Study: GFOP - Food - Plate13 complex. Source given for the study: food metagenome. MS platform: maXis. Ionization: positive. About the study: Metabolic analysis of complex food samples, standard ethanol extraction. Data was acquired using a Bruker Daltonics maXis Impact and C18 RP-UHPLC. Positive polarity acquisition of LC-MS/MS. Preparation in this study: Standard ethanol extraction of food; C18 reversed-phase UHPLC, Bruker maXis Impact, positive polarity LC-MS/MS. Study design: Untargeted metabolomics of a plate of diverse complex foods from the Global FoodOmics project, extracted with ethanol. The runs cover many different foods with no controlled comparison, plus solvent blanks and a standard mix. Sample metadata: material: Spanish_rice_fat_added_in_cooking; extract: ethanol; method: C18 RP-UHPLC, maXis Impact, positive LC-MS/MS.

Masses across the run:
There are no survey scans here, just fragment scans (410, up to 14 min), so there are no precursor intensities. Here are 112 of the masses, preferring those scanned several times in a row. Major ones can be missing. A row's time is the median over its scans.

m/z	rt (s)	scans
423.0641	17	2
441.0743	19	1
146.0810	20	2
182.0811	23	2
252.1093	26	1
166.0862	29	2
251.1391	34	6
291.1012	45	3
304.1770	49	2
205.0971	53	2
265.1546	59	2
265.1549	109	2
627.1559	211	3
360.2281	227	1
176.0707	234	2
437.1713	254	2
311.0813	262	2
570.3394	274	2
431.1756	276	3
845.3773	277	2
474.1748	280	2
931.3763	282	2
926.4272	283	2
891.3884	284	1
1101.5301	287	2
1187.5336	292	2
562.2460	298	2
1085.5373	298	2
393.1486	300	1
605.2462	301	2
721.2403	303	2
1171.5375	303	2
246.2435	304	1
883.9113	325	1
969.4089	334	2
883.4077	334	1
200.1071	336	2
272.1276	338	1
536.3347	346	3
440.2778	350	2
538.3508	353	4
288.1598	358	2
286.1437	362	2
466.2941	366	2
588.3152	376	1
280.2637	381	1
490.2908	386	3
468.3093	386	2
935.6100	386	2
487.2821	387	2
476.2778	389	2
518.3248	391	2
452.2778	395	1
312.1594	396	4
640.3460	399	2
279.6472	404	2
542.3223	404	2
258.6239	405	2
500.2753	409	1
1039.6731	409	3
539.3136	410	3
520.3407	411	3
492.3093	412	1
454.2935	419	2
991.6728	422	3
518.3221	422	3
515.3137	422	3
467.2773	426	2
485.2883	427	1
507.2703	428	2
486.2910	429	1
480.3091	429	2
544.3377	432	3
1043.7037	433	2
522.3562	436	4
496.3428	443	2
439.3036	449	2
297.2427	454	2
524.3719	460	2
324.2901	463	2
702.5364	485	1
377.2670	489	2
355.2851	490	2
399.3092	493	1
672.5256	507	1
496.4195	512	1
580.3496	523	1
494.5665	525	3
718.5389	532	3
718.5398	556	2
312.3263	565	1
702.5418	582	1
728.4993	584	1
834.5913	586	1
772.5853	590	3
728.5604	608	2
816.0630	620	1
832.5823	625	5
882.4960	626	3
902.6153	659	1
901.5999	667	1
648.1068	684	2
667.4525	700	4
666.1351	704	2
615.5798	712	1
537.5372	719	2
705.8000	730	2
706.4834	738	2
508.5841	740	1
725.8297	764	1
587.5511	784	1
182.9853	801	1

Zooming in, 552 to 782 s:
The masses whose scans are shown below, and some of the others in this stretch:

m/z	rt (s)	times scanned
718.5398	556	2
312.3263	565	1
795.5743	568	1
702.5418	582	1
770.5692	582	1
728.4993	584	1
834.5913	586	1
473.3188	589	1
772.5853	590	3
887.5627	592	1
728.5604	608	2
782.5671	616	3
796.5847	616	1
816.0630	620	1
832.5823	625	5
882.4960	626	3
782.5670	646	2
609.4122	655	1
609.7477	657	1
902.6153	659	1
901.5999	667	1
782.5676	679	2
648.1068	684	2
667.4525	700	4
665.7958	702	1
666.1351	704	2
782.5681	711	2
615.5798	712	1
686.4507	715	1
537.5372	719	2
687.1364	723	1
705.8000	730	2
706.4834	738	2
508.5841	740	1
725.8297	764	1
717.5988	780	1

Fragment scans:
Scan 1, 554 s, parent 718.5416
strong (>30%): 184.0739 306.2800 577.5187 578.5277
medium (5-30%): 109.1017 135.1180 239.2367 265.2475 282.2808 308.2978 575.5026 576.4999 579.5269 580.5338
Ion formula C39H77NO8P+; adduct and structure open. Class: Glycerophospholipids.
Peak assignments:
  578.5277 C33H73NO4P+
  577.5187 C37H69O4+
  576.4999 C36H66NO4+
  575.5026 C37H67O4+
  306.2800 C20H36NO+
  239.2367 C16H31O+
  184.0739 C5H15NO4P+
  109.1017 C8H13+

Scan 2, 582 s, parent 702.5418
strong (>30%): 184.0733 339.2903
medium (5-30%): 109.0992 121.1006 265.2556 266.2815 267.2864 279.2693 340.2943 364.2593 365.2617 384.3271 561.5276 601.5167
Ion formula C39H77NO7P+; adduct and structure open. Class: Glycerophospholipids.
Peak assignments:
  601.5167 C39H69O4+
  384.3271 C26H42NO+
  364.2593 C18H39NO4P+
  339.2903 C21H39O3+
  279.2693 C19H35O+
  184.0733 C5H15NO4P+
  121.1006 C9H13+

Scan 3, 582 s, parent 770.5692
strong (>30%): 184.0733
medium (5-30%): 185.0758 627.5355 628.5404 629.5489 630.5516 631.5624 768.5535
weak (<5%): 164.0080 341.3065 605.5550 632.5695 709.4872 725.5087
Ion formula C43H81NO8P+; adduct and structure open. Class: Glycerophospholipids.
Peak assignments:
  631.5624 C41H75O4+
  629.5489 C41H73O4+
  627.5355 C41H71O4+
  184.0733 C5H15NO4P+

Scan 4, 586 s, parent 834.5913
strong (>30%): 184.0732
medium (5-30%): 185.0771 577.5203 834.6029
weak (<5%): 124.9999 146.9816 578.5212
Best ion formula, uncertain: C44H85NO11P+.
Peak assignments:
  577.5203 C37H69O4+
  184.0732 C5H15NO4P+

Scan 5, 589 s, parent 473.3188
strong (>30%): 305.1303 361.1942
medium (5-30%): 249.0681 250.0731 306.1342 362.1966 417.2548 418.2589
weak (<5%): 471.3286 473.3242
Likely formula C29H45O3P ([M+H]+, ion C29H46O3P+). Class: Benzene and substituted derivatives.
Chance of each structure for C29H45O3P [M+H]+:
  CC(C)(C)c1ccc(OP(C)(=O)Oc2ccc(C(C)(C)C)cc2C(C)(C)C)c(C(C)(C)C)c1 25%
  bis(2,4-ditert-butylphenyl) methyl phosphite, COP(Oc1ccc(C(C)(C)C)cc1C(C)(C)C)Oc1ccc(C(C)(C)C)cc1C(C)(C)C 14%
  Cc1cc(C(C)(C)C)c(OP(O)Oc2ccc(C(C)(C)C)cc2C(C)(C)C)c(C(C)(C)C)c1 11%
  other 50%
Peak assignments:
  417.2548 C25H38O3P+ (C4H8 lost)
  361.1942 C21H30O3P+
  305.1303 C17H22O3P+
  249.0681 C13H14O3P+

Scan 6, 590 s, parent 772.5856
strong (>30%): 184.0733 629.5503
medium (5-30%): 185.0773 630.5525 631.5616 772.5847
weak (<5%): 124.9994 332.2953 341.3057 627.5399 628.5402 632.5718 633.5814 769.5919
Ion formula C43H83NO8P+; adduct and structure open. Class: Glycerophospholipids.
Peak assignments:
  772.5847 precursor
  629.5503 C41H73O4+
  184.0733 C5H15NO4P+

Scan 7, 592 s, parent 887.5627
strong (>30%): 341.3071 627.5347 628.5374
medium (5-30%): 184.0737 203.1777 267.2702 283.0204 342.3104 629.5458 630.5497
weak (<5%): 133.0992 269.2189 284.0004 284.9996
Likely formula C45H85O13P ([M+Na]+, ion C45H85NaO13P+). This scan alone may not settle the call.
Peak assignments:
  629.5458 C39H74NaO4+

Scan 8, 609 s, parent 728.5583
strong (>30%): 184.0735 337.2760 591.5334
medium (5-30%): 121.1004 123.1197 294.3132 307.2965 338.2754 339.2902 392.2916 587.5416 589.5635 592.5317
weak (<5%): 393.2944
Ion formula C41H79NO7P+; adduct and structure open. Class: Glycerophospholipids.
Peak assignments:
  592.5317 C37H70NO4+
  591.5334 C38H71O4+
  587.5416 C39H71O3+
  392.2916 C20H43NO4P+
  339.2902 C21H39O3+
  337.2760 C24H35N+•
  184.0735 C5H15NO4P+
  121.1004 C9H13+

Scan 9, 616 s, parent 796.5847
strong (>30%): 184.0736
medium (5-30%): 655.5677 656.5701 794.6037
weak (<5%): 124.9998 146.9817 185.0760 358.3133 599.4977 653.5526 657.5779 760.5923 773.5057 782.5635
Ion formula C45H83NO8P+; adduct and structure open. Class: Glycerophospholipids.
Peak assignments:
  655.5677 C43H75O4+
  184.0736 C5H15NO4P+

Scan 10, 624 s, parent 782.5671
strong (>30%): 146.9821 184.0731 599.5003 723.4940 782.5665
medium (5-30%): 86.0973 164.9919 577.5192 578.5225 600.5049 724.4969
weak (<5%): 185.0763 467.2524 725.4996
Ion formula C42H82NNaO8P+; adduct and structure open. Class: Glycerophospholipids.
Peak assignments:
  782.5665 precursor
  723.4940 C39H73NaO8P+ (C3H9N lost)
  577.5192 C37H69O4+
  467.2524 C23H41NaO6P+
  164.9919 C2H7NaO5P+
  146.9821 C2H5NaO4P+
  86.0973 C5H12N+

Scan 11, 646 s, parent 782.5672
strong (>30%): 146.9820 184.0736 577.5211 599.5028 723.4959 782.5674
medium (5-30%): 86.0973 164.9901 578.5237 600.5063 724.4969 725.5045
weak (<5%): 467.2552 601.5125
[M+Na]+ of PC 34:1, C42H82NO8P.
Peak assignments:
  782.5674 precursor
  723.4959 C39H73NaO8P+ (C3H9N lost)
  146.9820 C2H5NaO4P+
  86.0973 C5H12N+

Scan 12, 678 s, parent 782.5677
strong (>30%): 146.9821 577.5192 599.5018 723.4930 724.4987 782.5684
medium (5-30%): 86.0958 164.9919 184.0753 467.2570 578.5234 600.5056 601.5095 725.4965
Likely formula C42H82NO8P ([M+Na]+, ion C42H82NNaO8P+).
Peak assignments:
  782.5684 precursor
  723.4930 C39H73NaO8P+ (C3H9N lost)
  577.5192 C37H69O4+
  184.0753 C12H10NO+
  164.9919 C2H7NaO5P+
  146.9821 C2H5NaO4P+
  86.0958 C5H12N+

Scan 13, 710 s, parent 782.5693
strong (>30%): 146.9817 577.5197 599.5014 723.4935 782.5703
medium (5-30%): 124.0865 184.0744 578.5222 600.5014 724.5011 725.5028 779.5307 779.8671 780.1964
Likely formula C42H82NO8P ([M+Na]+, ion C42H82NNaO8P+).
Peak assignments:
  782.5703 precursor
  723.4935 C39H73NaO8P+ (C3H9N lost)
  577.5197 C37H69O4+
  146.9817 C2H5NaO4P+

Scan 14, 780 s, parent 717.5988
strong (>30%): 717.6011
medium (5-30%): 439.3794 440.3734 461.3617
Best ion formula, uncertain: C43H82NaO6+.
Peak assignments:
  717.6011 precursor
  461.3617 C27H50NaO4+
  439.3794 C27H51O4+

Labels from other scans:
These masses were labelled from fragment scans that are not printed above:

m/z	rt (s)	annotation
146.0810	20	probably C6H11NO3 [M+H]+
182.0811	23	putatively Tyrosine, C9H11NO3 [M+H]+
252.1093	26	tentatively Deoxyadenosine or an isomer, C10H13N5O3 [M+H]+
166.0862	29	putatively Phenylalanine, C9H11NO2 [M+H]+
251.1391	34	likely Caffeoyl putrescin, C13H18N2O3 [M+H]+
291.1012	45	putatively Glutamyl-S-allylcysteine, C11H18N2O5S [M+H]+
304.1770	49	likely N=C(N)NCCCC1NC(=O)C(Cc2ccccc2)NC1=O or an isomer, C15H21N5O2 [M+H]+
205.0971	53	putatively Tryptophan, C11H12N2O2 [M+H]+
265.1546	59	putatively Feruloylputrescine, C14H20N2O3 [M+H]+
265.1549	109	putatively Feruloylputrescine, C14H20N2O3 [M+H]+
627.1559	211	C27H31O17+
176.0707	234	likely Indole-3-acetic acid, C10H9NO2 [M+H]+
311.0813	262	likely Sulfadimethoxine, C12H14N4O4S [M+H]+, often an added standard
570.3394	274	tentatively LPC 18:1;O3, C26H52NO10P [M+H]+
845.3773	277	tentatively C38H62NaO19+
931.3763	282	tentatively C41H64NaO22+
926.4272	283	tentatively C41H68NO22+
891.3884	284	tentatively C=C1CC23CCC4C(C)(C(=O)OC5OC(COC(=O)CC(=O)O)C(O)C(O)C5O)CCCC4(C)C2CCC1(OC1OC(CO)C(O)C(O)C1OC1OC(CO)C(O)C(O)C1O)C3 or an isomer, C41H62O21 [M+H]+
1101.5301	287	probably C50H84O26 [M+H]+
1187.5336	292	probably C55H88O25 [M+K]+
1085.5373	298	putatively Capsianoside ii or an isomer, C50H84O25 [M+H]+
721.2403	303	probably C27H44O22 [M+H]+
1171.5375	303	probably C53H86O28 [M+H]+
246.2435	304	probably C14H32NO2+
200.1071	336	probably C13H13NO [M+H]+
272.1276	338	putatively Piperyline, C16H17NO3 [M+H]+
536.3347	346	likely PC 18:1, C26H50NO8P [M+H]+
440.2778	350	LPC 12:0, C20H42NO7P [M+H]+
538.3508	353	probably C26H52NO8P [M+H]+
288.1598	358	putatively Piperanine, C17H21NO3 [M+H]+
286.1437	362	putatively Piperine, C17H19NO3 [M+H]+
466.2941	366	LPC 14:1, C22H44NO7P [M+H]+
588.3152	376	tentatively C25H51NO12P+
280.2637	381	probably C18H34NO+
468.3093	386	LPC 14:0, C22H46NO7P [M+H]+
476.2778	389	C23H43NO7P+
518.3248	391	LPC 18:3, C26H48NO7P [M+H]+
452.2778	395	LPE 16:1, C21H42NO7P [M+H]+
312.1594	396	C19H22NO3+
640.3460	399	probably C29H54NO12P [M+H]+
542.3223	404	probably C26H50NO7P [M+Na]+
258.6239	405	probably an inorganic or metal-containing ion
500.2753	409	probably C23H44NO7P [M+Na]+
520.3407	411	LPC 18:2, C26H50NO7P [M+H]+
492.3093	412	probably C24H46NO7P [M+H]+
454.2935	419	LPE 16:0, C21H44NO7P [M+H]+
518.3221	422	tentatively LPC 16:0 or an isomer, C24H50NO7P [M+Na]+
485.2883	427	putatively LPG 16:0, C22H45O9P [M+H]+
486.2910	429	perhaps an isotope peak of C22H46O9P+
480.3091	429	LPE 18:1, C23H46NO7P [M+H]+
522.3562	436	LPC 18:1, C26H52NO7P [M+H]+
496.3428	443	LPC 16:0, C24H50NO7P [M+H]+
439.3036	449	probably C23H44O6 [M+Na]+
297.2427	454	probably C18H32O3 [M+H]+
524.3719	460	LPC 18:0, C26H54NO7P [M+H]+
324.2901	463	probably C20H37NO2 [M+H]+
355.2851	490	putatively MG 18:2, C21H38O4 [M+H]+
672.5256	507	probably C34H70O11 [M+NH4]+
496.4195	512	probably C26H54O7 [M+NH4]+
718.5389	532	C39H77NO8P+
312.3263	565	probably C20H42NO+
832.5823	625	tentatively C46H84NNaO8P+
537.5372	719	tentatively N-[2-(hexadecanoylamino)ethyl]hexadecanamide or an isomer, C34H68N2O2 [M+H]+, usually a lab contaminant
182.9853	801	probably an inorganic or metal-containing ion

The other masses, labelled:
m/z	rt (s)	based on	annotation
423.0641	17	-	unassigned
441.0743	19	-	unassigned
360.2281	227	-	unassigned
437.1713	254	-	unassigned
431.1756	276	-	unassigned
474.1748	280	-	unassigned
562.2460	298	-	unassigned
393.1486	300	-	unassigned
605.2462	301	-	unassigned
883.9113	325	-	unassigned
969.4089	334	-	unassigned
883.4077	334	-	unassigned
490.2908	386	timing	probably [M+Na]+ of the molecule that gives 468.3093 (LPC 14:0)
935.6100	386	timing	probably [2M+H]+ of the molecule that gives 468.3093 (LPC 14:0)
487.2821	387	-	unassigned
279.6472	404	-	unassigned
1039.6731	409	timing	probably [2M+H]+ of the molecule that gives 520.3407 (LPC 18:2)
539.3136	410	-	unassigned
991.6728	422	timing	probably [2M+H]+ of the molecule that gives 518.3221 (tentatively LPC 16:0 or an isomer)
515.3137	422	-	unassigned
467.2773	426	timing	probably [M+H-H2O]+ of the molecule that gives 485.2883 (putatively LPG 16:0)
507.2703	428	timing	probably [M+Na]+ of the molecule that gives 485.2883 (putatively LPG 16:0)
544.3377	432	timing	probably [M+Na]+ of the molecule that gives 522.3562 (LPC 18:1)
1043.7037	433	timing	probably [2M+H]+ of the molecule that gives 522.3562 (LPC 18:1)
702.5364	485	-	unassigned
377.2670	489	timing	probably [M+Na]+ of the molecule that gives 355.2851 (putatively MG 18:2)
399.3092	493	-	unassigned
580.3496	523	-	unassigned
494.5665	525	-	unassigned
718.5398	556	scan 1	C39H77NO8P+
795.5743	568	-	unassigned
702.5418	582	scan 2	C39H77NO7P+
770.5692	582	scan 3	C43H81NO8P+
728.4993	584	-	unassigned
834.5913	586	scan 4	tentatively C44H85NO11P+
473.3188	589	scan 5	probably C29H45O3P [M+H]+
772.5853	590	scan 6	C43H83NO8P+
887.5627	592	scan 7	probably C45H85O13P [M+Na]+
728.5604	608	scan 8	C41H79NO7P+
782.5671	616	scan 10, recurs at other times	C42H82NNaO8P+ (perhaps background, or a peak's tail)
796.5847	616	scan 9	C45H83NO8P+
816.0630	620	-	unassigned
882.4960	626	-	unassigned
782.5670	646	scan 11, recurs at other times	PC 34:1, C42H82NO8P [M+Na]+ (perhaps background, or a peak's tail)
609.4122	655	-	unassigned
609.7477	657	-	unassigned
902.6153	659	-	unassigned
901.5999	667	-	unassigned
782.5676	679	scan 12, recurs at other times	probably C42H82NO8P [M+Na]+ (perhaps background, or a peak's tail)
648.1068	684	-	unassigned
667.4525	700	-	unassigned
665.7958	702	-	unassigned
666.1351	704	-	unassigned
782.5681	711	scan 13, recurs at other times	probably C42H82NO8P [M+Na]+ (perhaps background, or a peak's tail)
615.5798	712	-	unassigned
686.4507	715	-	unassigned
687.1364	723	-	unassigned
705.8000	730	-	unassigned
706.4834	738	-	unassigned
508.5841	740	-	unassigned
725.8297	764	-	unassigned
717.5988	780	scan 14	tentatively C43H82NaO6+
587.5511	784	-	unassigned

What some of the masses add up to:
- At 386 s, 3 masses probably come from one molecule, LPC 14:0 (C22H46NO7P): 468.3093 [M+H]+, 490.2908 [M+Na]+ and 935.6100 [2M+H]+.
- At 411 s, 2 masses probably come from one molecule, LPC 18:2 (C26H50NO7P): 520.3407 [M+H]+ and 1039.6731 [2M+H]+.
- At 422 s, 2 masses probably come from one molecule, tentatively LPC 16:0 or an isomer (C24H50NO7P): 518.3221 [M+Na]+ and 991.6728 [2M+H]+.
- At 427 s, 3 masses probably come from one molecule, putatively LPG 16:0 (C22H45O9P): 485.2883 [M+H]+, 507.2703 [M+Na]+ and 467.2773 [M+H-H2O]+.
- At 436 s, 3 masses probably come from one molecule, LPC 18:1 (C26H52NO7P): 522.3562 [M+H]+, 544.3377 [M+Na]+ and 1043.7037 [2M+H]+.
- At 490 s, 2 masses probably come from one molecule, putatively MG 18:2 (C21H38O4): 355.2851 [M+H]+ and 377.2670 [M+Na]+.